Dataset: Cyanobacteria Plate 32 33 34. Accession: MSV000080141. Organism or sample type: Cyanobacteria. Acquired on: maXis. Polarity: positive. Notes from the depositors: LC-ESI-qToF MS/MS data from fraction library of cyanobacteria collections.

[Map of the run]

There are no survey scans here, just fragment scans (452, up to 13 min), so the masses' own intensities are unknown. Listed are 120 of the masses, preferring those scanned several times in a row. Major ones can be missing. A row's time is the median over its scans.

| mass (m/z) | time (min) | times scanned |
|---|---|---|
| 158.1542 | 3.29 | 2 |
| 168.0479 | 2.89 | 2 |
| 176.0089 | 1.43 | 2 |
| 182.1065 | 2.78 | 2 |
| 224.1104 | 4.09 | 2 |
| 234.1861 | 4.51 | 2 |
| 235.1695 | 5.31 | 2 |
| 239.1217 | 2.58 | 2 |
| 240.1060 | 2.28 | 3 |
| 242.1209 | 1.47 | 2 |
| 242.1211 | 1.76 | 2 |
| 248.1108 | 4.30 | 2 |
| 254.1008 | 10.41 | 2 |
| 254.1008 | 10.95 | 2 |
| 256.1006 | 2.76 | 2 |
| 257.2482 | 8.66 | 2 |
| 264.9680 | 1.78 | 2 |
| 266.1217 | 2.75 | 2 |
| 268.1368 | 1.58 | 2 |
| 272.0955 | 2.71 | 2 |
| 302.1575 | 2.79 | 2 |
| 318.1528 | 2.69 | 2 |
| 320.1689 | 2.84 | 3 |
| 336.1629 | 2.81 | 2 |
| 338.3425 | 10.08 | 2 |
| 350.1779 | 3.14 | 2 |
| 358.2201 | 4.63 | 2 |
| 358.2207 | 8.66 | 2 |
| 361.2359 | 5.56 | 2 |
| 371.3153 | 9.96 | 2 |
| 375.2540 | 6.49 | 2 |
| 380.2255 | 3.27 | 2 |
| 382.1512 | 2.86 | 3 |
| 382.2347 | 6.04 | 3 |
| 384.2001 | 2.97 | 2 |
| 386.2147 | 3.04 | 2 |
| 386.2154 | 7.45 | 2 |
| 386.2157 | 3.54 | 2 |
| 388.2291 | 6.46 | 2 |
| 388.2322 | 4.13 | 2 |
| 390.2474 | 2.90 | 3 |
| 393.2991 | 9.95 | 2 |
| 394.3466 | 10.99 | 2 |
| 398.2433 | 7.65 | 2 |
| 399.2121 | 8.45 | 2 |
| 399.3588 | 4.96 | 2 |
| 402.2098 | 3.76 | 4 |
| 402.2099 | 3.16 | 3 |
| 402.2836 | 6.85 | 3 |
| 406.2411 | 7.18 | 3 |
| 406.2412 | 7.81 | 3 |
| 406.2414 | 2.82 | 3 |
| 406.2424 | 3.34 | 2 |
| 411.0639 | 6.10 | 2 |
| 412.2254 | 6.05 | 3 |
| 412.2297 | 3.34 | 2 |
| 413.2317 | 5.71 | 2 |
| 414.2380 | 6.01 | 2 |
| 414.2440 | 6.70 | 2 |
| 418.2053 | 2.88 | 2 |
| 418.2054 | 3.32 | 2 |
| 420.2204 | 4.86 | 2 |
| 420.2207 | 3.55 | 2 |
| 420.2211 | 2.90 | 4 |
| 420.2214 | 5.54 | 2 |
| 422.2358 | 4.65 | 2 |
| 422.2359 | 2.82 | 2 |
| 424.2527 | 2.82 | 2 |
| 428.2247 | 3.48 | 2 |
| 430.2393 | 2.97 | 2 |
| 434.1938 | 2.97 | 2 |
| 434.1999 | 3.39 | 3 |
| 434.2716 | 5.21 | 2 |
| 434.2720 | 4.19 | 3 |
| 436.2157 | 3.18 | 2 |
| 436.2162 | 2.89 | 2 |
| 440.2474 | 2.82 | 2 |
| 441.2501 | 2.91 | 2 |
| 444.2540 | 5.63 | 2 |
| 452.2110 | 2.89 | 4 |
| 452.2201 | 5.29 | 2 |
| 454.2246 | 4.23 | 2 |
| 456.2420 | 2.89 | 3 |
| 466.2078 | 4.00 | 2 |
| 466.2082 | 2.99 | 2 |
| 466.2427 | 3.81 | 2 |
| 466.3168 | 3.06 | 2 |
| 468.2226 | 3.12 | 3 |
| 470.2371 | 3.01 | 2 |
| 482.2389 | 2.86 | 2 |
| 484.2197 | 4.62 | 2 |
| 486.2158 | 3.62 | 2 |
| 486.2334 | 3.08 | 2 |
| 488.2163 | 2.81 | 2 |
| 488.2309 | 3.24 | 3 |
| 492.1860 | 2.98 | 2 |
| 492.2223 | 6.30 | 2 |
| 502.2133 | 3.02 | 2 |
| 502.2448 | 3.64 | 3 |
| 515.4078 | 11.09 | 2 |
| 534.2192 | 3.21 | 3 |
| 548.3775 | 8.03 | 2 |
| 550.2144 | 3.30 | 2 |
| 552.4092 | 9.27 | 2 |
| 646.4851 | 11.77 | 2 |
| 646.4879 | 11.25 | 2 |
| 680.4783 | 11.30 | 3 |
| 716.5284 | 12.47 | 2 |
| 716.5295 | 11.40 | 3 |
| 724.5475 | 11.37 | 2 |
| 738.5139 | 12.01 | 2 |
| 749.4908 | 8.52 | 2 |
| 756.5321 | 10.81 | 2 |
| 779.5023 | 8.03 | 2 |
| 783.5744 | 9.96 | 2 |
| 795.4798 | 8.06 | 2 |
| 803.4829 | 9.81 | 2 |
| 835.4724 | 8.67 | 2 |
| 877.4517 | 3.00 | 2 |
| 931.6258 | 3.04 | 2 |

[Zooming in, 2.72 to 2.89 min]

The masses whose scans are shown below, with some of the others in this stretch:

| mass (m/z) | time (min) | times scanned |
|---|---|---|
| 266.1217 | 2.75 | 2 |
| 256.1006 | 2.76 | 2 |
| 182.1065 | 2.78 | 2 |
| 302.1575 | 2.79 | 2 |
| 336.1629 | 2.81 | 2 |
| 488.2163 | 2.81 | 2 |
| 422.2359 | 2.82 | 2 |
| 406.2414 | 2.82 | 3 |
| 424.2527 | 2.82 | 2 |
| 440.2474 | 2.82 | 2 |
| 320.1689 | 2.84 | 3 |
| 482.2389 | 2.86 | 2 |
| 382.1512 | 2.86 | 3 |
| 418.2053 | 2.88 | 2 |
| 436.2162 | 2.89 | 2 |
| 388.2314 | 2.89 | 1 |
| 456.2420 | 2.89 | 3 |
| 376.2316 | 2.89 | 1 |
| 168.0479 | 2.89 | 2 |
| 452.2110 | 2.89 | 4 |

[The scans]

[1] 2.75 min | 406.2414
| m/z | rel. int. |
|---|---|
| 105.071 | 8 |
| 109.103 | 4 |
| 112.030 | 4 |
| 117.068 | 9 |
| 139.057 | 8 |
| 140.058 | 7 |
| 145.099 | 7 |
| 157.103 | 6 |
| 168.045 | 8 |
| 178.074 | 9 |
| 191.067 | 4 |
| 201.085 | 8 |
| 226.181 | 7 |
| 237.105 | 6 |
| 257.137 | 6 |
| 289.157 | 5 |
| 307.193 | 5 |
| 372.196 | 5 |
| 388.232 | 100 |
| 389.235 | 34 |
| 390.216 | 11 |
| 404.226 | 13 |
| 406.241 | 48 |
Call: The ion is C23H36NO3S+. This ion alone may not settle the call. Confidence 0.92.
Peaks:
  m/z 406.241 C23H36NO3S+ precursor
  m/z 388.232 C23H34NO2S+ (H2O lost)
  m/z 257.137 C17H21S+
  m/z 226.181 C13H24NO2+
  m/z 157.103 C9H17S+
  m/z 139.057 C8H11S+

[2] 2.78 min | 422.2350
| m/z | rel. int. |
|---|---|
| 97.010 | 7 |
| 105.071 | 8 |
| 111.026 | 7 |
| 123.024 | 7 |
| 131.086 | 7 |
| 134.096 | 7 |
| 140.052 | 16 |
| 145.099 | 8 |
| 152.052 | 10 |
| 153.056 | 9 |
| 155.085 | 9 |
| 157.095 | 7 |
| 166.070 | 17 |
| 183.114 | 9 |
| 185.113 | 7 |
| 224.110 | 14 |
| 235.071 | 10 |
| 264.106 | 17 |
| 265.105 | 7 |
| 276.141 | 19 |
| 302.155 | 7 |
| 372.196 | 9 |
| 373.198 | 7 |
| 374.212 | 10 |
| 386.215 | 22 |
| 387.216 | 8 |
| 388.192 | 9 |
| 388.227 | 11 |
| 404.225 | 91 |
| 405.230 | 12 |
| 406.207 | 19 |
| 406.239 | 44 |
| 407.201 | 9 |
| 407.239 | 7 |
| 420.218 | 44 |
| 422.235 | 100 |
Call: Precursor loses H2O to 404.225, 2 H2O to 386.215. Fragments with one fitting formula: 155.085 C12H11+, 134.096 C9H12N+, 131.086 C10H11+, 105.071 C8H9+. Formula: undetermined. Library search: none.

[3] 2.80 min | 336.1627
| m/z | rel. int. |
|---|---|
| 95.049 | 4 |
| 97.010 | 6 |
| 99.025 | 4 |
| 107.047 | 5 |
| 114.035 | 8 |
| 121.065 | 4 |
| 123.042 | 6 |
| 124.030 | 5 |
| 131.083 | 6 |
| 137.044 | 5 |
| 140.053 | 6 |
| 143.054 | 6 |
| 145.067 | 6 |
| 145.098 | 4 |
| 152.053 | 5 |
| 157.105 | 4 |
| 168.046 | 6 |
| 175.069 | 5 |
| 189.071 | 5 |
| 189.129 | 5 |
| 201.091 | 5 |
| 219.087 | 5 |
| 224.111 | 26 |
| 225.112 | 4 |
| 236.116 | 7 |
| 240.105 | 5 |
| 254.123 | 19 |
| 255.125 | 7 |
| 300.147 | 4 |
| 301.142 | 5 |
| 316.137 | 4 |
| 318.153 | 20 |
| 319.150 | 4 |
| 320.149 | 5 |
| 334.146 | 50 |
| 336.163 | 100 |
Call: Tentative composition C18H26NO3S+. This scan alone may not settle the call.

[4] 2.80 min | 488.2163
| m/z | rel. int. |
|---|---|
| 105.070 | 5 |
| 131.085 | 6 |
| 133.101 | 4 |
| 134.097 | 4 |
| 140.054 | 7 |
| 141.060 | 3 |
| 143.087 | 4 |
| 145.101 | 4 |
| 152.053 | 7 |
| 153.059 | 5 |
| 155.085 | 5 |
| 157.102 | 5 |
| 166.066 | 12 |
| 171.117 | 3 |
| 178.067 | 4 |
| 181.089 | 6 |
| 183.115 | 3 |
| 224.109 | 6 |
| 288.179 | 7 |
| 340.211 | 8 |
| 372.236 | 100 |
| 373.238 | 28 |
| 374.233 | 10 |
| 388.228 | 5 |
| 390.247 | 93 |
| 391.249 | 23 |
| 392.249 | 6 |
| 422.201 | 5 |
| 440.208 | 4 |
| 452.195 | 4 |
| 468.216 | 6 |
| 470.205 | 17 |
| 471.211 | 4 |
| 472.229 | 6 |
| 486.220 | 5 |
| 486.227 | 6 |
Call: Tentative composition C23H38NO6S2+. Confidence 0.51.
Peaks:
  m/z 470.205 C23H36NO5S2+ (H2O lost)
  m/z 452.195 C23H34NO4S2+ (2 H2O lost)
  m/z 390.247 C23H36NO2S+ (H2O4S lost)
  m/z 388.228 C23H34NO2S+
  m/z 372.236 C19H34NO6+
  m/z 224.109 C12H18NOS+
  m/z 181.089 C7H17O3S+
  m/z 157.102 C12H13+
  m/z 155.085 C12H11+
  m/z 131.085 C10H11+
  m/z 105.070 C8H9+

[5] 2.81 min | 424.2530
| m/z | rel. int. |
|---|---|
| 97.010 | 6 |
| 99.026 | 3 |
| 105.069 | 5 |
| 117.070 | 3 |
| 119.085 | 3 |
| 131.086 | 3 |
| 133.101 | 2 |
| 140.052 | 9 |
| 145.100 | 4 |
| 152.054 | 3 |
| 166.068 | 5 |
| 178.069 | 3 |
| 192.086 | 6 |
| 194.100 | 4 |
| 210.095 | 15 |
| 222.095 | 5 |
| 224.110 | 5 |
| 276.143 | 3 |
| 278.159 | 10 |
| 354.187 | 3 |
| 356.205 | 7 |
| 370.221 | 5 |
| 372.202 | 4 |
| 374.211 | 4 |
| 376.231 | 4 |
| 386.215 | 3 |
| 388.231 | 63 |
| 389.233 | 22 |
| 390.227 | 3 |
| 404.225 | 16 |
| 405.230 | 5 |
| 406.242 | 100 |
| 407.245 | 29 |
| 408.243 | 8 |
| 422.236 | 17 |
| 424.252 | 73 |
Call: Likely formula C23H37NO4S ([M+H]+, ion C23H38NO4S+). Confidence 0.82.
Peaks:
  m/z 424.252 C23H38NO4S+ precursor
  m/z 406.242 C23H36NO3S+ (H2O lost)
  m/z 388.231 C23H34NO2S+ (2 H2O lost)
  m/z 376.231 C22H34NO2S+ (CH4O2 lost)
  m/z 370.221 C23H32NOS+ (3 H2O lost)
  m/z 356.205 C22H30NOS+
  m/z 278.159 C16H24NOS+
  m/z 224.110 C12H18NOS+
  m/z 222.095 C12H16NOS+
  m/z 210.095 C11H16NOS+
  m/z 194.100 C11H16NS+
  m/z 105.069 C8H9+
  m/z 97.010 C5H5S+

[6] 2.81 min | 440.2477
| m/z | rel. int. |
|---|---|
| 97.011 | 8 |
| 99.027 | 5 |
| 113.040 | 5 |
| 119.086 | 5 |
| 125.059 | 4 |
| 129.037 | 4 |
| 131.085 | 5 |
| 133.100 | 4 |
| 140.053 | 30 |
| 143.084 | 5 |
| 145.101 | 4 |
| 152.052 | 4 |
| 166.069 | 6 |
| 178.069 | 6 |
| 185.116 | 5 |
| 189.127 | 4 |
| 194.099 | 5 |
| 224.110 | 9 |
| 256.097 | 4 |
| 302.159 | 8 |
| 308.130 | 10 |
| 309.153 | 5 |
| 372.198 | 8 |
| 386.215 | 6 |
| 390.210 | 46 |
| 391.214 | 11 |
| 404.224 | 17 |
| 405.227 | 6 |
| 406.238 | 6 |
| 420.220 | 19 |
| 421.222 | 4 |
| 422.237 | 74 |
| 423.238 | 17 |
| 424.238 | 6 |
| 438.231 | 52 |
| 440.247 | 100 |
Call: Tentative composition C23H38NO5S+. Confidence 0.66.
Peaks:
  m/z 440.247 C23H38NO5S+ precursor
  m/z 422.237 C23H36NO4S+ (H2O lost)
  m/z 404.224 C23H34NO3S+ (2 H2O lost)
  m/z 390.210 C22H32NO3S+
  m/z 386.215 C23H32NO2S+ (3 H2O lost)
  m/z 372.198 C22H30NO2S+
  m/z 309.153 C17H25O3S+
  m/z 308.130 C16H22NO3S+
  m/z 224.110 C12H18NOS+
  m/z 194.099 C11H16NS+
  m/z 189.127 C13H17O+
  m/z 145.101 C11H13+
  m/z 143.084 C11H11+
  m/z 133.100 C10H13+
  m/z 131.085 C10H11+
  m/z 129.037 C6H9OS+
  m/z 125.059 C7H9O2+
  m/z 119.086 C9H11+
  m/z 113.040 C9H5+
  m/z 99.027 C5H7S+
  m/z 97.011 C5H5S+

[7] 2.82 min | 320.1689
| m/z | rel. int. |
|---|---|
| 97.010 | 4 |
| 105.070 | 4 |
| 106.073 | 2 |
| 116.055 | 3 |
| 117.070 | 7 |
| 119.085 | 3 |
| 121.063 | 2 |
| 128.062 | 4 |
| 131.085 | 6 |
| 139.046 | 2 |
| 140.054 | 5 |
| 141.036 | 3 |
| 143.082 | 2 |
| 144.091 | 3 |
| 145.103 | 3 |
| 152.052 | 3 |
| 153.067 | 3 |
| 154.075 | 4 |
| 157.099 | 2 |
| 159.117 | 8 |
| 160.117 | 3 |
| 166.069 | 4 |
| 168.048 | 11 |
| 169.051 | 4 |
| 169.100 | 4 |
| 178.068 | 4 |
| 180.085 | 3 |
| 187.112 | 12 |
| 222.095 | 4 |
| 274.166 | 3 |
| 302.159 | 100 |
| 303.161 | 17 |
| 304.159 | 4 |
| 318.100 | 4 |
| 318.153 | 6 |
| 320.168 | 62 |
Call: Tentative composition C18H26NO2S+. This scan alone may not settle the call. Confidence 0.80.
Peaks:
  m/z 320.168 C18H26NO2S+ precursor
  m/z 302.159 C18H24NOS+ (H2O lost)
  m/z 222.095 C12H16NOS+ (C6H10O lost)
  m/z 187.112 C13H15O+
  m/z 159.117 C12H15+
  m/z 131.085 C10H11+
  m/z 117.070 C9H9+
  m/z 97.010 C5H5S+

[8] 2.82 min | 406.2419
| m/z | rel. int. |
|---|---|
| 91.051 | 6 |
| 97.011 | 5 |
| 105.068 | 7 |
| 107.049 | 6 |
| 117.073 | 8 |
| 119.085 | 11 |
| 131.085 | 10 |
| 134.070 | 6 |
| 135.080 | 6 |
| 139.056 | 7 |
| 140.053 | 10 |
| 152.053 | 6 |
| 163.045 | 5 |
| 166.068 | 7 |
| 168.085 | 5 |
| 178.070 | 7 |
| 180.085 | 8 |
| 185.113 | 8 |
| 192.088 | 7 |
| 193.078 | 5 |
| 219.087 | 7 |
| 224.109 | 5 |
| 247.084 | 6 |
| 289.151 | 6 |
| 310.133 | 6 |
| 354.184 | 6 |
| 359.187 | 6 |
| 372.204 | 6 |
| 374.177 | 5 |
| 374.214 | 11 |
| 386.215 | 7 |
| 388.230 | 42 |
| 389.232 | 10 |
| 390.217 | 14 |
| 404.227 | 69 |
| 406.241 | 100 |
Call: Appears at about the same time as scan 5, and together they fit one molecule, C23H37NO4S, as [M+H]+ there and [M+H-H2O]+ here. The ion is then C23H36NO3S+.

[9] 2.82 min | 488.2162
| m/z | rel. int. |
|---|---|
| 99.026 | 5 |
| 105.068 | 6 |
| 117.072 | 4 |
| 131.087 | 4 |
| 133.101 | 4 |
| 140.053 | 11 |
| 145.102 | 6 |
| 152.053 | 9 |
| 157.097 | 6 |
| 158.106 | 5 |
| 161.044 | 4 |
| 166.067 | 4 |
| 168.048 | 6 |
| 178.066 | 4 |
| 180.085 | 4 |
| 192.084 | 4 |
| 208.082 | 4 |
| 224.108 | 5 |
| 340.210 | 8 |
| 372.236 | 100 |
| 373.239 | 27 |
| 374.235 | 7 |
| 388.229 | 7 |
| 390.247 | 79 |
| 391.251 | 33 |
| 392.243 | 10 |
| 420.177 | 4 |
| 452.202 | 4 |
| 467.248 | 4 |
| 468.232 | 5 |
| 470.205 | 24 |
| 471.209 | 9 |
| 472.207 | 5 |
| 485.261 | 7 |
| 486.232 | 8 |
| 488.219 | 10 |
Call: Tentative composition C23H38NO6S2+. Confidence 0.51.
Peaks:
  m/z 470.205 C23H36NO5S2+ (H2O lost)
  m/z 392.243 C22H34NO5+ (CH4OS2 lost)
  m/z 390.247 C23H36NO2S+ (H2O4S lost)
  m/z 388.229 C23H34NO2S+
  m/z 372.236 C19H34NO6+
  m/z 224.108 C15H14NO+
  m/z 180.085 C10H14NS+
  m/z 145.102 C11H13+
  m/z 117.072 C6H13S+
  m/z 99.026 C5H7S+

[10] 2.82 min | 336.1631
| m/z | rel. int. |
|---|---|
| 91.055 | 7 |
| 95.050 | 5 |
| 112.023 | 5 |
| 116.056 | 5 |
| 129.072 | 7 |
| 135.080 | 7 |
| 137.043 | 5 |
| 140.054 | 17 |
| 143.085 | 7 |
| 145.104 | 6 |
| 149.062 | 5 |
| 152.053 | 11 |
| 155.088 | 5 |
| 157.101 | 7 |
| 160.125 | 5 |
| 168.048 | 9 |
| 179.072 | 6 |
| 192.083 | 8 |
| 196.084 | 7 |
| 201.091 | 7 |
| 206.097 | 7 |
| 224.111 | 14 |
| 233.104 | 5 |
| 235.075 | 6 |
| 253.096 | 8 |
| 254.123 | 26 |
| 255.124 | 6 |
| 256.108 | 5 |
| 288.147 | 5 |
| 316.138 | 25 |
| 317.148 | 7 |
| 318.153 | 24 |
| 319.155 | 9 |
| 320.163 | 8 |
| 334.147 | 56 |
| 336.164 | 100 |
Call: Likely formula C18H25NO3S ([M+H]+, ion C18H26NO3S+).

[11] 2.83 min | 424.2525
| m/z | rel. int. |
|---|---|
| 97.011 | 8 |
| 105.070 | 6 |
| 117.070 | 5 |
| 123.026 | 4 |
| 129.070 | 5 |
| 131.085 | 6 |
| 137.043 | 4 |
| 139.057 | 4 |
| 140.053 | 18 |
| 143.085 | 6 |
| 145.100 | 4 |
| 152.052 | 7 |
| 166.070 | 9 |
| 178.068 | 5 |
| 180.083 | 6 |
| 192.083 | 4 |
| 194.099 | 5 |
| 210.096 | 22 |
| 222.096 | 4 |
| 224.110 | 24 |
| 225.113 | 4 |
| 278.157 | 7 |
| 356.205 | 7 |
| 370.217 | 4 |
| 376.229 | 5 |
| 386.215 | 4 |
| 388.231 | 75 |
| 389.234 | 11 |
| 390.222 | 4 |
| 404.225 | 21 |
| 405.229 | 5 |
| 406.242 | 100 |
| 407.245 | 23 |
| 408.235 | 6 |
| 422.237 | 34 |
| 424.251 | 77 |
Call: Likely formula C23H37NO4S ([M+H]+, ion C23H38NO4S+). Confidence 0.81.
Peaks:
  m/z 424.251 C23H38NO4S+ precursor
  m/z 406.242 C23H36NO3S+ (H2O lost)
  m/z 388.231 C23H34NO2S+ (2 H2O lost)
  m/z 376.229 C22H34NO2S+ (CH4O2 lost)
  m/z 356.205 C22H30NOS+
  m/z 278.157 C16H24NOS+
  m/z 224.110 C12H18NOS+
  m/z 210.096 C11H16NOS+
  m/z 194.099 C11H16NS+
  m/z 143.085 C11H11+
  m/z 139.057 C8H11S+
  m/z 131.085 C10H11+
  m/z 129.070 C10H9+
  m/z 123.026 C7H7S+
  m/z 117.070 C9H9+
  m/z 105.070 C8H9+
  m/z 97.011 C5H5S+

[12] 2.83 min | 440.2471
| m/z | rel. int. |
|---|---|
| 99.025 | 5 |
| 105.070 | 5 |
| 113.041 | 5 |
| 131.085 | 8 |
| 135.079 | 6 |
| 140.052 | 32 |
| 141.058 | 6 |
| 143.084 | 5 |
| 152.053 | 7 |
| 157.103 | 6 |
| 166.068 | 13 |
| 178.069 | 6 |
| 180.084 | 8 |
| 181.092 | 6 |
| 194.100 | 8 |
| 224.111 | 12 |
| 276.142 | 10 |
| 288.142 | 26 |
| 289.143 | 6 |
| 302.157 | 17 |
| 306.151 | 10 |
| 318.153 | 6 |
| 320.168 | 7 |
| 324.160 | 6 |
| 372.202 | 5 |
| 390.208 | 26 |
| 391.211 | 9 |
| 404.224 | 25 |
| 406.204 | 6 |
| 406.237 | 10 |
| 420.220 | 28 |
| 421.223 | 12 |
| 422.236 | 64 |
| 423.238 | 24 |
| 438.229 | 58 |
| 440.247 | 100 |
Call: Tentative composition C23H38NO5S+. Confidence 0.66.
Peaks:
  m/z 440.247 C23H38NO5S+ precursor
  m/z 422.236 C23H36NO4S+ (H2O lost)
  m/z 406.204 C22H32NO4S+
  m/z 404.224 C23H34NO3S+ (2 H2O lost)
  m/z 390.208 C22H32NO3S+
  m/z 320.168 C18H26NO2S+
  m/z 306.151 C17H24NO2S+
  m/z 276.142 C16H22NOS+
  m/z 224.111 C12H18NOS+
  m/z 194.100 C11H16NS+
  m/z 181.092 C10H15NS+•
  m/z 180.084 C10H14NS+
  m/z 135.079 C9H11O+
  m/z 131.085 C10H11+
  m/z 113.041 C6H9S+
  m/z 105.070 C8H9+
  m/z 99.025 C5H7S+

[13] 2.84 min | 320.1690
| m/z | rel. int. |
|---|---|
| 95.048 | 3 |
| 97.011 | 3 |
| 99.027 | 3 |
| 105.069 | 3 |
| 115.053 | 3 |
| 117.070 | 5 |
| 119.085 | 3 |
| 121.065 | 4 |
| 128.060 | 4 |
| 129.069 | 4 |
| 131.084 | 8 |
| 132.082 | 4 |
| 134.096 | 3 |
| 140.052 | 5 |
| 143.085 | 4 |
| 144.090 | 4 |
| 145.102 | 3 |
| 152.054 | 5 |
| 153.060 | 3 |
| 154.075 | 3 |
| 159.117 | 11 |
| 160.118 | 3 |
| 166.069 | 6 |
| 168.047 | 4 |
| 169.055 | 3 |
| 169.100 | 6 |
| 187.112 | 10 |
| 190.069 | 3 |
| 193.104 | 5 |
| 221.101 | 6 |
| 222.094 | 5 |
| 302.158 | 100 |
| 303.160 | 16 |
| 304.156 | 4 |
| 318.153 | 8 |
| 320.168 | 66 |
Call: Tentative composition C18H26NO2S+. This scan alone may not settle the call. Confidence 0.81.
Peaks:
  m/z 320.168 C18H26NO2S+ precursor
  m/z 302.158 C18H24NOS+ (H2O lost)
  m/z 222.094 C12H16NOS+ (C6H10O lost)
  m/z 193.104 C12H17S+
  m/z 187.112 C13H15O+
  m/z 169.100 C13H13+
  m/z 159.117 C12H15+
  m/z 143.085 C11H11+
  m/z 121.065 C8H9O+
  m/z 117.070 C9H9+

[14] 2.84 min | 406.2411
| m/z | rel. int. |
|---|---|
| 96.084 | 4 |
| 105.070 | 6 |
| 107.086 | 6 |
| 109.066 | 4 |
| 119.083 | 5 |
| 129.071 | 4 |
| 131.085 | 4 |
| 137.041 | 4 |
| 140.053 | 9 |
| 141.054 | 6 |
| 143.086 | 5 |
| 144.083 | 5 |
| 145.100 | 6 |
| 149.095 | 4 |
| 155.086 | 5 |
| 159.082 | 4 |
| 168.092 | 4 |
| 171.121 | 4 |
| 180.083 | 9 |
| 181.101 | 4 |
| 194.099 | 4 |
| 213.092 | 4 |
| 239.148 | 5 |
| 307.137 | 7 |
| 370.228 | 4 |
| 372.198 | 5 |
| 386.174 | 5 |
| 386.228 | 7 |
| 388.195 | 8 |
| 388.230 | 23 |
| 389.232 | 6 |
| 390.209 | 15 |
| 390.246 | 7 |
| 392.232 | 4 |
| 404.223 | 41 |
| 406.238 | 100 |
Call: Elutes with scan 5, and the two masses fit one molecule, C23H37NO4S, as [M+H]+ there and [M+H-H2O]+ here. That would make the ion C23H36NO3S+.
Peaks:
  m/z 406.238 C23H36NO3S+ precursor
  m/z 390.209 C22H32NO3S+ (CH4 lost)
  m/z 388.230 C23H34NO2S+ (H2O lost)
  m/z 372.198 C22H30NO2S+
  m/z 307.137 C17H23O3S+ (C6H13N lost)
  m/z 239.148 C14H23OS+
  m/z 213.092 C14H13O2+
  m/z 194.099 C11H16NS+
  m/z 181.101 C14H13+
  m/z 171.121 C10H19S+
  m/z 155.086 C12H11+
  m/z 149.095 C10H13O+
  m/z 145.100 C11H13+
  m/z 144.083 C7H14NS+
  m/z 143.086 C11H11+
  m/z 141.054 C7H9O3+
  m/z 131.085 C10H11+
  m/z 129.071 C10H9+
  m/z 107.086 C8H11+
  m/z 105.070 C8H9+

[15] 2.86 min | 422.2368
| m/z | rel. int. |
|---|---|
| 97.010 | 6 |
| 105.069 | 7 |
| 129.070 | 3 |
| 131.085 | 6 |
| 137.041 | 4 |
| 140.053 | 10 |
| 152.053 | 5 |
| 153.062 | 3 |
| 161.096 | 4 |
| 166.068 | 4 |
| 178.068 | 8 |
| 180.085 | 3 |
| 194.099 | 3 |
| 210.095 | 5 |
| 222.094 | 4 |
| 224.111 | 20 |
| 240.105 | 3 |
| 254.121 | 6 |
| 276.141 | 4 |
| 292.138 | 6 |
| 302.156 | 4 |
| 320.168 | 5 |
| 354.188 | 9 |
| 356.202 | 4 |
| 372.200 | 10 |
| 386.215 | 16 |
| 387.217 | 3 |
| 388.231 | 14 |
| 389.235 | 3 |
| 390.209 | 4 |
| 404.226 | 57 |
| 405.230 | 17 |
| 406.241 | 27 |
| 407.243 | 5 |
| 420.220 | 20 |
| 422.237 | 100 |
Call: Tentative composition C23H36NO4S+. Confidence 0.65.
Peaks:
  m/z 422.237 C23H36NO4S+ precursor
  m/z 404.226 C23H34NO3S+ (H2O lost)
  m/z 390.209 C22H32NO3S+ (CH4O lost)
  m/z 386.215 C23H32NO2S+ (2 H2O lost)
  m/z 372.200 C22H30NO2S+
  m/z 354.188 C22H28NOS+
  m/z 320.168 C18H26NO2S+
  m/z 302.156 C18H24NOS+
  m/z 292.138 C16H22NO2S+
  m/z 276.141 C16H22NOS+
  m/z 254.121 C13H20NO2S+
  m/z 240.105 C12H18NO2S+
  m/z 224.111 C12H18NOS+
  m/z 222.094 C12H16NOS+
  m/z 210.095 C11H16NOS+
  m/z 194.099 C11H16NS+
  m/z 180.085 C10H14NS+
  m/z 161.096 C11H13O+
  m/z 131.085 C10H11+
  m/z 129.070 C10H9+
  m/z 105.069 C8H9+
  m/z 97.010 C5H5S+

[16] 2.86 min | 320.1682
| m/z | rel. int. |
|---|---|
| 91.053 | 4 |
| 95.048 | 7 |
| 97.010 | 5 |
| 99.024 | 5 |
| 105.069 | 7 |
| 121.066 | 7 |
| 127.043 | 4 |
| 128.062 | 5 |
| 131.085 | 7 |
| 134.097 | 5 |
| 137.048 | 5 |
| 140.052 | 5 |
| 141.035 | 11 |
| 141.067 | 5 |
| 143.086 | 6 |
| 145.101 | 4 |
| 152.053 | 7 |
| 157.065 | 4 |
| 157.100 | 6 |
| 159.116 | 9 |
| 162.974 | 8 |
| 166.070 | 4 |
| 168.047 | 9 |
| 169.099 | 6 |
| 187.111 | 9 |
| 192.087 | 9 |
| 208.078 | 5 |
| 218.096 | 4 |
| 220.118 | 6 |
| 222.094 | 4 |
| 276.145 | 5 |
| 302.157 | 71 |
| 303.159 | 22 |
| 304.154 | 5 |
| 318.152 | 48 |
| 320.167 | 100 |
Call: Likely formula C18H25NO2S ([M+H]+, ion C18H26NO2S+). Confidence 0.74.
Peaks:
  m/z 320.167 C18H26NO2S+ precursor
  m/z 302.157 C18H24NOS+ (H2O lost)
  m/z 222.094 C12H16NOS+ (C6H10O lost)
  m/z 208.078 C11H14NOS+
  m/z 187.111 C13H15O+
  m/z 159.116 C12H15+
  m/z 157.100 C12H13+
  m/z 157.065 C11H9O+
  m/z 145.101 C11H13+
  m/z 143.086 C11H11+
  m/z 134.097 C9H12N+
  m/z 131.085 C10H11+
  m/z 97.010 C5H5S+
  m/z 95.048 C6H7O+

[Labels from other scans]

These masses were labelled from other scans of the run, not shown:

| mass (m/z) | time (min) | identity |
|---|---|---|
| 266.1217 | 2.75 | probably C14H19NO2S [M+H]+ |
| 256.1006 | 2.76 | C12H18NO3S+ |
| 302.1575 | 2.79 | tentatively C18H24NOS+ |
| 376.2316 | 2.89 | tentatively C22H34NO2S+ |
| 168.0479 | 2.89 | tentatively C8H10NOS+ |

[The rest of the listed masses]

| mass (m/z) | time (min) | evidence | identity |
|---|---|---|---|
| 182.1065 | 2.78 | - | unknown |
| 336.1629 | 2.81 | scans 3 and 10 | probably C18H25NO3S [M+H]+ |
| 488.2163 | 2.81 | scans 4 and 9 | tentatively C23H38NO6S2+ |
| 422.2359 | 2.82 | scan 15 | tentatively C23H36NO4S+ |
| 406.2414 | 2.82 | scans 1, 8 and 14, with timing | probably [M+H-H2O]+ of the molecule that gives 424.2527 (C23H37NO4S) |
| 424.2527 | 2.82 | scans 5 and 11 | probably C23H37NO4S [M+H]+ |
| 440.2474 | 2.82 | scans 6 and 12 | tentatively C23H38NO5S+ |
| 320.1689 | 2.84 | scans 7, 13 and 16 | probably C18H25NO2S [M+H]+ |
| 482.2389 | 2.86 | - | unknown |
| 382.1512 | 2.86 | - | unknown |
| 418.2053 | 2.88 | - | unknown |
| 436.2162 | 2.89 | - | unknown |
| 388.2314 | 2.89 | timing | probably [M+H-2H2O]+ of the molecule that gives 424.2527 (C23H37NO4S) |
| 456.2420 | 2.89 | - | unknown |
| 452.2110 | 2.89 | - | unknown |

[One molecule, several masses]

- At 2.82 min, 3 masses probably come from one molecule, C23H37NO4S: 424.2527 [M+H]+, 406.2414 [M+H-H2O]+ and 388.2314 [M+H-2H2O]+.